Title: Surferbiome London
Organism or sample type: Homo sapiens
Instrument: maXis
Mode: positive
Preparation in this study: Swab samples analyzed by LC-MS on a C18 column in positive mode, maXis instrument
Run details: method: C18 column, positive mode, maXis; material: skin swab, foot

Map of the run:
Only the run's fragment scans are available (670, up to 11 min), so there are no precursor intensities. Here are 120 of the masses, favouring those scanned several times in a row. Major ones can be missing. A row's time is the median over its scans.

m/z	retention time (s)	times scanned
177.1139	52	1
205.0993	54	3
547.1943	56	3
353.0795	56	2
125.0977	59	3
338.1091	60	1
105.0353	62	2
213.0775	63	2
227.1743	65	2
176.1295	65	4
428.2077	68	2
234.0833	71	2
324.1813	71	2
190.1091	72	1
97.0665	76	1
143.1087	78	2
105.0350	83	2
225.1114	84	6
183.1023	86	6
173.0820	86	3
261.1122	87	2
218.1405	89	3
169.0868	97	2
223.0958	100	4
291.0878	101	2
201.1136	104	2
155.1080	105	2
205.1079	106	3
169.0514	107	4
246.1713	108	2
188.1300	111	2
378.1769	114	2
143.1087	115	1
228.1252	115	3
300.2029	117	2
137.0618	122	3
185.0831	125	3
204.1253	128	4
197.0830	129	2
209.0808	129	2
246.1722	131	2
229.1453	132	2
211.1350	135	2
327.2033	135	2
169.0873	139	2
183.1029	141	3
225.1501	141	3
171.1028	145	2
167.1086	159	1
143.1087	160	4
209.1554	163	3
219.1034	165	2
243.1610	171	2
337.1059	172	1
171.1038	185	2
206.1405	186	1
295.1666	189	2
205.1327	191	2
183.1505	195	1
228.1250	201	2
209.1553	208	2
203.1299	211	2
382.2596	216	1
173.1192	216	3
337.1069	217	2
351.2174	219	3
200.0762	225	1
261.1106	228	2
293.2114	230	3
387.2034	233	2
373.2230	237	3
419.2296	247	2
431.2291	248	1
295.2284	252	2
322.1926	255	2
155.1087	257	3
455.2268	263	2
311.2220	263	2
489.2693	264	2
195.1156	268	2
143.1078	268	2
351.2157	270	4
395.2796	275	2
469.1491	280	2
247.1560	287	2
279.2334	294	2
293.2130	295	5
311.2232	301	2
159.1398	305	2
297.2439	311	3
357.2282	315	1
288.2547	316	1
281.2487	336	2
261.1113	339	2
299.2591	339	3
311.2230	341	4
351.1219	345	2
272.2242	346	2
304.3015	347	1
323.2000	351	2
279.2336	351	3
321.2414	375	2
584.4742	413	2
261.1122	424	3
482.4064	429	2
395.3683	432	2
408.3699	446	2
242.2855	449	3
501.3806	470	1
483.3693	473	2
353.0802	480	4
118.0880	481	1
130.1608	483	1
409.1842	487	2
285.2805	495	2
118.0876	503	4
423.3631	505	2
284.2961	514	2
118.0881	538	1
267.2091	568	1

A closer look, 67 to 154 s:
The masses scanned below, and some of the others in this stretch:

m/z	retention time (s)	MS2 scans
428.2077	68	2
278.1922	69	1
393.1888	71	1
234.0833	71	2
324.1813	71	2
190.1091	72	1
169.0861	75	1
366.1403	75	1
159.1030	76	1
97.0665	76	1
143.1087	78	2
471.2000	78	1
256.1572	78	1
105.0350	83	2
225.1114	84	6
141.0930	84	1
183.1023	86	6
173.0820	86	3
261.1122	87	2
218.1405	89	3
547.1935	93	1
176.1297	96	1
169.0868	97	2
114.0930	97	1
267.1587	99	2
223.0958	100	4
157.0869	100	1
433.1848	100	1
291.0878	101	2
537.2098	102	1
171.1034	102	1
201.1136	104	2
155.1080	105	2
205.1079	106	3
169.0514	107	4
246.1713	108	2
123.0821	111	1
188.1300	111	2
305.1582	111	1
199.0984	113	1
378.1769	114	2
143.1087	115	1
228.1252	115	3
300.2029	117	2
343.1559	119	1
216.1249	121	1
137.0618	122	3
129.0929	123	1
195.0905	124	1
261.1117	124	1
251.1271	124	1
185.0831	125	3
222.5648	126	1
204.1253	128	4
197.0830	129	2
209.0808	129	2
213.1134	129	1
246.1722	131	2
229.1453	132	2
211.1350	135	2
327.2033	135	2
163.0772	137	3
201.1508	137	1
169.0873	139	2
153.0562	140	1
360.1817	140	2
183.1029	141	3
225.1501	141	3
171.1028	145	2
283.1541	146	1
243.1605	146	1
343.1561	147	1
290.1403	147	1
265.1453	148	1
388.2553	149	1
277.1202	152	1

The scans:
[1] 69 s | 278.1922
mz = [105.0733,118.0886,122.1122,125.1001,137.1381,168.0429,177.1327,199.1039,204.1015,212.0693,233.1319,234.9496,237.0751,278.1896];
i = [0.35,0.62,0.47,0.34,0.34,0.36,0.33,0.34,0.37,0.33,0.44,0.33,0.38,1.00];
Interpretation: Tentative composition C20H24N+. This scan alone may not settle the call. Some main peaks are unassigned, so the spectrum may be mixed.

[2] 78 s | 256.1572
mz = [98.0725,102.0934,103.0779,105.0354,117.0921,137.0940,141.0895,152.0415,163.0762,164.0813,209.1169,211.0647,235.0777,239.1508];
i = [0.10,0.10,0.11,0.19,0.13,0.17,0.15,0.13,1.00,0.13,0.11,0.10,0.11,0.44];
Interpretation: Not annotated.

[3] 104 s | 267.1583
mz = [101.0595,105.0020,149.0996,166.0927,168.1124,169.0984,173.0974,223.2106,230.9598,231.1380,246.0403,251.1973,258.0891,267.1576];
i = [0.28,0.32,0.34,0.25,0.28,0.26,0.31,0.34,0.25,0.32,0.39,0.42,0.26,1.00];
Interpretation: Tentative composition C15H23O4+. This scan alone may not settle the call. Some main peaks are unassigned, so the spectrum may be mixed.

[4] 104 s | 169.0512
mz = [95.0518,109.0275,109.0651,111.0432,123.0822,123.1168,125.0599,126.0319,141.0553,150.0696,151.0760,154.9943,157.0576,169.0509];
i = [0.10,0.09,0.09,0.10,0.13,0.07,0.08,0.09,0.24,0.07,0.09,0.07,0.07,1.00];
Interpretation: Losses from the precursor: CO to 141.0553, CO2 to 125.0599. Small ions: 125.0599 C7H9O2+, 109.0651 C7H9O+.

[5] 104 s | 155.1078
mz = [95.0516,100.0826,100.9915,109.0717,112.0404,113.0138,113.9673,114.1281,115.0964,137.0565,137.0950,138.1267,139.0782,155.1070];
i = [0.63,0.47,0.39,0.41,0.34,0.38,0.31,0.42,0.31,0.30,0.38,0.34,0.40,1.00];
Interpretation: Tentative composition C9H15O2+. This scan alone may not settle the call. Some main peaks are unassigned, so the spectrum may be mixed.

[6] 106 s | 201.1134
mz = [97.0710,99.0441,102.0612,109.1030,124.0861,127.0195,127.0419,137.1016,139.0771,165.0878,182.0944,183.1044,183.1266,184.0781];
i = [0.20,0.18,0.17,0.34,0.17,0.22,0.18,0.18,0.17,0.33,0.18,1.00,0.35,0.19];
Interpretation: Tentative composition C10H17O4+. This scan alone may not settle the call. Some main peaks are unassigned, so the spectrum may be mixed.

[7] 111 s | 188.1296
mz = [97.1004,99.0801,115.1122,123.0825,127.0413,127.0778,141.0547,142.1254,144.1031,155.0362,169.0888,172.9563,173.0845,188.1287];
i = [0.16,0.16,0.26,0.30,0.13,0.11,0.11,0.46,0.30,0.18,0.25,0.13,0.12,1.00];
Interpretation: Ion formula C9H18NO3+; adduct and structure open. This scan alone may not settle the call.

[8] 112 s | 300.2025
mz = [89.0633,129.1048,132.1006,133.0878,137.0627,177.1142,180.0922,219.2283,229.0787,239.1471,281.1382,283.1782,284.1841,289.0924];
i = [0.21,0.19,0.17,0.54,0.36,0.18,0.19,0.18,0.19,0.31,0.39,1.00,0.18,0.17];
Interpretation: Tentative composition C12H30NO7+. This scan alone may not settle the call. Some main peaks are unassigned, so the spectrum may be mixed.

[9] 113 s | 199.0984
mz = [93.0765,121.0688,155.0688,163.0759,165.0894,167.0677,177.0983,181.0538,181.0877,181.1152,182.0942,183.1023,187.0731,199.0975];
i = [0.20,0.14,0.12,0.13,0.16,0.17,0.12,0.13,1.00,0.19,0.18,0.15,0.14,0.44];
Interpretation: Losses from the precursor: H2O to 181.0877, 2 H2O to 163.0759.

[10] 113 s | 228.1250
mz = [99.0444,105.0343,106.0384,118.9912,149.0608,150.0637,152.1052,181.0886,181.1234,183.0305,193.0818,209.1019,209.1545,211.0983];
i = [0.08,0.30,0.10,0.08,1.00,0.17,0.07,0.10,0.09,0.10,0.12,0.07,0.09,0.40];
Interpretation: Losses from the precursor: NH3 to 211.0983. Small ions: 99.0444 C5H7O2+.

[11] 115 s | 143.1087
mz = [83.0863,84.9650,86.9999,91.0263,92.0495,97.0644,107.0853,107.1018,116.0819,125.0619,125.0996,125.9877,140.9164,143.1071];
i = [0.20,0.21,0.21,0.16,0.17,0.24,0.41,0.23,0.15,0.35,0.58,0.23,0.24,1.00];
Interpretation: Losses from the precursor: C2H4O2 to 83.0863.

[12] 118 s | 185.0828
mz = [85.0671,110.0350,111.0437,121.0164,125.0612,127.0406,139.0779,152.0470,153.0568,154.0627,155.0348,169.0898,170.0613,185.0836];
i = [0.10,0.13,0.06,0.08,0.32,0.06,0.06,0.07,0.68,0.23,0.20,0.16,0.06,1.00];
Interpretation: Losses from the precursor: CH4O to 153.0568, C2H4O2 to 125.0612.

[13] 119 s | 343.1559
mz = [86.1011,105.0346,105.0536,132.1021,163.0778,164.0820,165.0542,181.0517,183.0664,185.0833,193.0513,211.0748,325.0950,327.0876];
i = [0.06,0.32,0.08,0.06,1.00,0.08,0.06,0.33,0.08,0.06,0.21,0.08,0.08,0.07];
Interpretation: Tentative composition C20H23O5+. Some main peaks are unassigned, so the spectrum may be mixed.

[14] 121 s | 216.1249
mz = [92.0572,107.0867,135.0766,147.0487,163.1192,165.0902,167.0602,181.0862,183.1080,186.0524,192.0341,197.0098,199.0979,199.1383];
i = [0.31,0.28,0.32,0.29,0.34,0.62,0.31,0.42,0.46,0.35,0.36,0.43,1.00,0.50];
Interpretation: Losses from the precursor: NH3 to 199.0979, H2O + NH3 to 181.0862.

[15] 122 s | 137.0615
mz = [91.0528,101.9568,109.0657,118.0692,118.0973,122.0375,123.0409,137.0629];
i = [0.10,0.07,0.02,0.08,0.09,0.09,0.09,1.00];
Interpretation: Losses from the precursor: CO to 109.0657.

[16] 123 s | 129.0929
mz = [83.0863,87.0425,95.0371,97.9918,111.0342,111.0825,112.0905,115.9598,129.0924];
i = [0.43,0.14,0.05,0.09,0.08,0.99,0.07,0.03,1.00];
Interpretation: Losses from the precursor: H2O to 111.0825, CH2O2 to 83.0863.

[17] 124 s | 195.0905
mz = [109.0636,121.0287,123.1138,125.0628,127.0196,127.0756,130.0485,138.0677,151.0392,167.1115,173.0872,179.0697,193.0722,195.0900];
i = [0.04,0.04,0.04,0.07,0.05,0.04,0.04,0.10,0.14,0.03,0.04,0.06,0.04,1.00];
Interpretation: Small ions: 127.0756 C7H11O2+.

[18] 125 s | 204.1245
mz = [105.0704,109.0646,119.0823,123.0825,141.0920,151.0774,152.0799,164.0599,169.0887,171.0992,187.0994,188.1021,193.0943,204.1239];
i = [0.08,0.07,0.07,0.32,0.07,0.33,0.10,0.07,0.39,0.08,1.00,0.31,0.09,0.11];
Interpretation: Tentative composition C9H18NO4+. This scan alone may not settle the call.

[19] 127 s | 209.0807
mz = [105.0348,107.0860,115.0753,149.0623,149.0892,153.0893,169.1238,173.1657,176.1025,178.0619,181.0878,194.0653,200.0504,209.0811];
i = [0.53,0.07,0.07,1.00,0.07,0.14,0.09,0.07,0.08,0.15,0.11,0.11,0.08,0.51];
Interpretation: Tentative composition C11H13O4+.

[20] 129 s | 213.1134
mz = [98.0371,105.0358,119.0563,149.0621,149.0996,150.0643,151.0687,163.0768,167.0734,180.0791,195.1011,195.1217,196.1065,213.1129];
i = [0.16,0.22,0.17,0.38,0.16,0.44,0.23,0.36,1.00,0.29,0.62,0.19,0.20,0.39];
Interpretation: Tentative composition C11H17O4+. This scan alone may not settle the call. Some main peaks are unassigned, so the spectrum may be mixed.

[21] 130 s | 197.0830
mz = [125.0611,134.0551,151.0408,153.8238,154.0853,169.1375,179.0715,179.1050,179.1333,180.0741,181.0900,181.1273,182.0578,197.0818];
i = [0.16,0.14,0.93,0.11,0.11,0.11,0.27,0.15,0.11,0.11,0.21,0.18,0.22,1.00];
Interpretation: Losses from the precursor: H2O to 179.0715, C2H6O to 151.0408. Candidate ion formulas, none certain: C11H9N4+ 0.11.

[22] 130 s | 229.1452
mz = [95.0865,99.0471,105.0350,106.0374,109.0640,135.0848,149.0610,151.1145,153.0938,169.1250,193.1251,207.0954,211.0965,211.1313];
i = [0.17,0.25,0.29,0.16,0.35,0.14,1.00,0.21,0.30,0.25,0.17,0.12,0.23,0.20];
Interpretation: Ion formula C12H21O4+; adduct and structure open. This scan alone may not settle the call.

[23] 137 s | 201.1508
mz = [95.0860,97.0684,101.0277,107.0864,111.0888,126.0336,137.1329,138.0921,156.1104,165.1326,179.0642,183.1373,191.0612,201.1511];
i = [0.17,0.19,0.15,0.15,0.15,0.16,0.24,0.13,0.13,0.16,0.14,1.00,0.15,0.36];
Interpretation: Losses from the precursor: CH2O2 + H2O to 137.1329. Small ions: 137.1329 C10H17+, 95.0860 C7H11+.

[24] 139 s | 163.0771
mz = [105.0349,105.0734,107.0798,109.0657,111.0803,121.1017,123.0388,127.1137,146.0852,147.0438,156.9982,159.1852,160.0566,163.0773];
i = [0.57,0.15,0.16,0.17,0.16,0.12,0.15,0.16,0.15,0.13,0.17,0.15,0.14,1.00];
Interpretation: No confident match or formula.

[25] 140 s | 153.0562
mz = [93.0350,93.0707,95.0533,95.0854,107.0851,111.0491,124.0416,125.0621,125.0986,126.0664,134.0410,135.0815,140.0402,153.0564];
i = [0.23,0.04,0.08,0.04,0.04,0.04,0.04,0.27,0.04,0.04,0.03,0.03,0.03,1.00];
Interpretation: Losses from the precursor: C2H4O2 to 93.0350.

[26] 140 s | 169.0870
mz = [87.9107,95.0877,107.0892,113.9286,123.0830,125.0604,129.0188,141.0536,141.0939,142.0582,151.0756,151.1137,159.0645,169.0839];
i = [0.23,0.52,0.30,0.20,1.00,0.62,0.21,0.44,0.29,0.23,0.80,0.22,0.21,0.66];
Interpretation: Ion formula C9H13O3+; adduct and structure open. This scan alone may not settle the call.

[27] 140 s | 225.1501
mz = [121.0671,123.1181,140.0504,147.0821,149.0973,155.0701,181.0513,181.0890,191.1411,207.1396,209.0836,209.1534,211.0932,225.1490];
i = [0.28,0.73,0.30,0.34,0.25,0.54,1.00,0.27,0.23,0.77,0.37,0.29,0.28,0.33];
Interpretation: Tentative composition C13H21O3+. This scan alone may not settle the call. Some main peaks are unassigned, so the spectrum may be mixed.

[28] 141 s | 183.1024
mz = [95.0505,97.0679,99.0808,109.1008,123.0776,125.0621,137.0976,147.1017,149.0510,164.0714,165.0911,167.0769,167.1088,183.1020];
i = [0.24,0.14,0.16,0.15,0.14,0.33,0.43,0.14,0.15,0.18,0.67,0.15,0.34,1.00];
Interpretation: Tentative composition C10H15O3+.

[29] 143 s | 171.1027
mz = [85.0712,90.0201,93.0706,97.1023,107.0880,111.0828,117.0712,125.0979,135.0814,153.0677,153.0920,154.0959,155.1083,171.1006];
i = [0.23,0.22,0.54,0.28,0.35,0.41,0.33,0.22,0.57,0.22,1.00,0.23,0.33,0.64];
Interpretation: Tentative composition C9H15O3+. This scan alone may not settle the call. Some main peaks are unassigned, so the spectrum may be mixed.

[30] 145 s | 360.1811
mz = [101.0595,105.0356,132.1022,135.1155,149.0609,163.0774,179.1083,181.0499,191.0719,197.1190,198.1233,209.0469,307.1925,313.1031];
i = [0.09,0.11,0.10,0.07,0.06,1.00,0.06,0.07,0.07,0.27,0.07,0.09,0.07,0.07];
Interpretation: Tentative composition C20H26NO5+. Some main peaks are unassigned, so the spectrum may be mixed.

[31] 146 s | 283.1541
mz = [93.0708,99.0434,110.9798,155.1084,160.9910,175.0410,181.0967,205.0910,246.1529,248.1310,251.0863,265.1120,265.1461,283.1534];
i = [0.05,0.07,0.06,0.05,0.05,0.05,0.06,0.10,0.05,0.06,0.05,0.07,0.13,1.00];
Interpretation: Tentative composition C15H23O5+.

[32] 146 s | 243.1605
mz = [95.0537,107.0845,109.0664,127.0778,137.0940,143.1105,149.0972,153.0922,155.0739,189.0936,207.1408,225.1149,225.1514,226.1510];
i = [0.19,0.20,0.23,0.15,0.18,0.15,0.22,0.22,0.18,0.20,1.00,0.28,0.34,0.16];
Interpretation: Tentative composition C13H23O4+. This scan alone may not settle the call. Some main peaks are unassigned, so the spectrum may be mixed.

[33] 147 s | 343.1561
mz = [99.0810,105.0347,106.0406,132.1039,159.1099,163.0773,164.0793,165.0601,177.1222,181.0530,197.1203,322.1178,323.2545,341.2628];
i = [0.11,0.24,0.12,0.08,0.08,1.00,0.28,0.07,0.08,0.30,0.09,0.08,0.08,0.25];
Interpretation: Ion formula C20H23O5+; adduct and structure open. This scan alone may not settle the call. Some main peaks are unassigned, so the spectrum may be mixed.

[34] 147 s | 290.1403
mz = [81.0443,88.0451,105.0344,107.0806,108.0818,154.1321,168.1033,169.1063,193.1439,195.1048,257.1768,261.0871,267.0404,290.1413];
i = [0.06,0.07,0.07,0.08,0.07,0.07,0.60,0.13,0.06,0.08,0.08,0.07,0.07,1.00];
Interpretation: Small ions: 81.0443 C4H5N2+.

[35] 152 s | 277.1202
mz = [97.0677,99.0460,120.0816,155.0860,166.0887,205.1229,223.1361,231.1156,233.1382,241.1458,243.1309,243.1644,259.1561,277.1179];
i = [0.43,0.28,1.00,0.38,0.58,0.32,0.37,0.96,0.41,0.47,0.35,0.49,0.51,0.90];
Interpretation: Losses from the precursor: H2S to 243.1309.

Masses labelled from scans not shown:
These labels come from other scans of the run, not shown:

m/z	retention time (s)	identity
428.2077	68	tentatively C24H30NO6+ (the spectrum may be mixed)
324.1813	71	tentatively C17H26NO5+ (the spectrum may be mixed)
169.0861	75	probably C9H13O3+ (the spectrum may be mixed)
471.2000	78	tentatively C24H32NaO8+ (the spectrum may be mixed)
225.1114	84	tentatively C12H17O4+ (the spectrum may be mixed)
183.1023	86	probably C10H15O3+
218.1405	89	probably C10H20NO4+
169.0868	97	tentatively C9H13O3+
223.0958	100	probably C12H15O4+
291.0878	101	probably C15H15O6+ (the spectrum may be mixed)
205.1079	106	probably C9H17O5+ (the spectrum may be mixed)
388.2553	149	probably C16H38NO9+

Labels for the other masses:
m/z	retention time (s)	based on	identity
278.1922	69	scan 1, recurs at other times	tentatively C20H24N+ (the spectrum may be mixed) (perhaps background, or a peak's tail)
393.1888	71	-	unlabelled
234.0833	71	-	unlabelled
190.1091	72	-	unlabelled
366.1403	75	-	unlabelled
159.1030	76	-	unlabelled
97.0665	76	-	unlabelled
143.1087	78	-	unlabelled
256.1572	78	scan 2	unlabelled
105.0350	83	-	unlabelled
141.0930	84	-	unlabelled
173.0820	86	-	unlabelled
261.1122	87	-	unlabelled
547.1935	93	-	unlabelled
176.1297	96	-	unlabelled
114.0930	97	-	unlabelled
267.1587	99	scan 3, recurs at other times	tentatively C15H23O4+ (the spectrum may be mixed) (perhaps background, or a peak's tail)
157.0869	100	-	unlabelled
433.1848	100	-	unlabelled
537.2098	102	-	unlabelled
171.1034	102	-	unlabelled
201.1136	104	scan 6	tentatively C10H17O4+ (the spectrum may be mixed)
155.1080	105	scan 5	tentatively C9H15O2+ (the spectrum may be mixed)
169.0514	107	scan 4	unlabelled
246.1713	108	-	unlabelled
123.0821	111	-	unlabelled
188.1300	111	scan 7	probably C9H18NO3+
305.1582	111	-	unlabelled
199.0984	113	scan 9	unlabelled
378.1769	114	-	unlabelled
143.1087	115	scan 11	unlabelled
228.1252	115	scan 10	unlabelled
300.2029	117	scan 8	tentatively C12H30NO7+ (the spectrum may be mixed)
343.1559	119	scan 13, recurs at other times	tentatively C20H23O5+ (the spectrum may be mixed) (perhaps background, or a peak's tail)
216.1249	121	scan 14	unlabelled
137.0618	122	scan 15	unlabelled
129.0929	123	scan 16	unlabelled
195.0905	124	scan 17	unlabelled
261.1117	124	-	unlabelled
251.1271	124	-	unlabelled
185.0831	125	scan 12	unlabelled
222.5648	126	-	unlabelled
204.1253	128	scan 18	tentatively C9H18NO4+
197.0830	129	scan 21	unlabelled
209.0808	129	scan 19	tentatively C11H13O4+
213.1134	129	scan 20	tentatively C11H17O4+ (the spectrum may be mixed)
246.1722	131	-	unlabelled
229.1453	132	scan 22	probably C12H21O4+
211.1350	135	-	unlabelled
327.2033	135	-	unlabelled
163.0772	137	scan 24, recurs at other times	unlabelled (perhaps background, or a peak's tail)
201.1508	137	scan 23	unlabelled
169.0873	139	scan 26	probably C9H13O3+
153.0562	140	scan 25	unlabelled
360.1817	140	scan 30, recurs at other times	tentatively C20H26NO5+ (the spectrum may be mixed) (perhaps background, or a peak's tail)
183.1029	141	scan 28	tentatively C10H15O3+
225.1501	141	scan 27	tentatively C13H21O3+ (the spectrum may be mixed)
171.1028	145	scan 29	tentatively C9H15O3+ (the spectrum may be mixed)
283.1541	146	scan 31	tentatively C15H23O5+
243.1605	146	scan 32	tentatively C13H23O4+ (the spectrum may be mixed)
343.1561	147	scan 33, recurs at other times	probably C20H23O5+ (the spectrum may be mixed) (perhaps background, or a peak's tail)
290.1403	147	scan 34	unlabelled
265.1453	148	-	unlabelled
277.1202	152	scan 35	unlabelled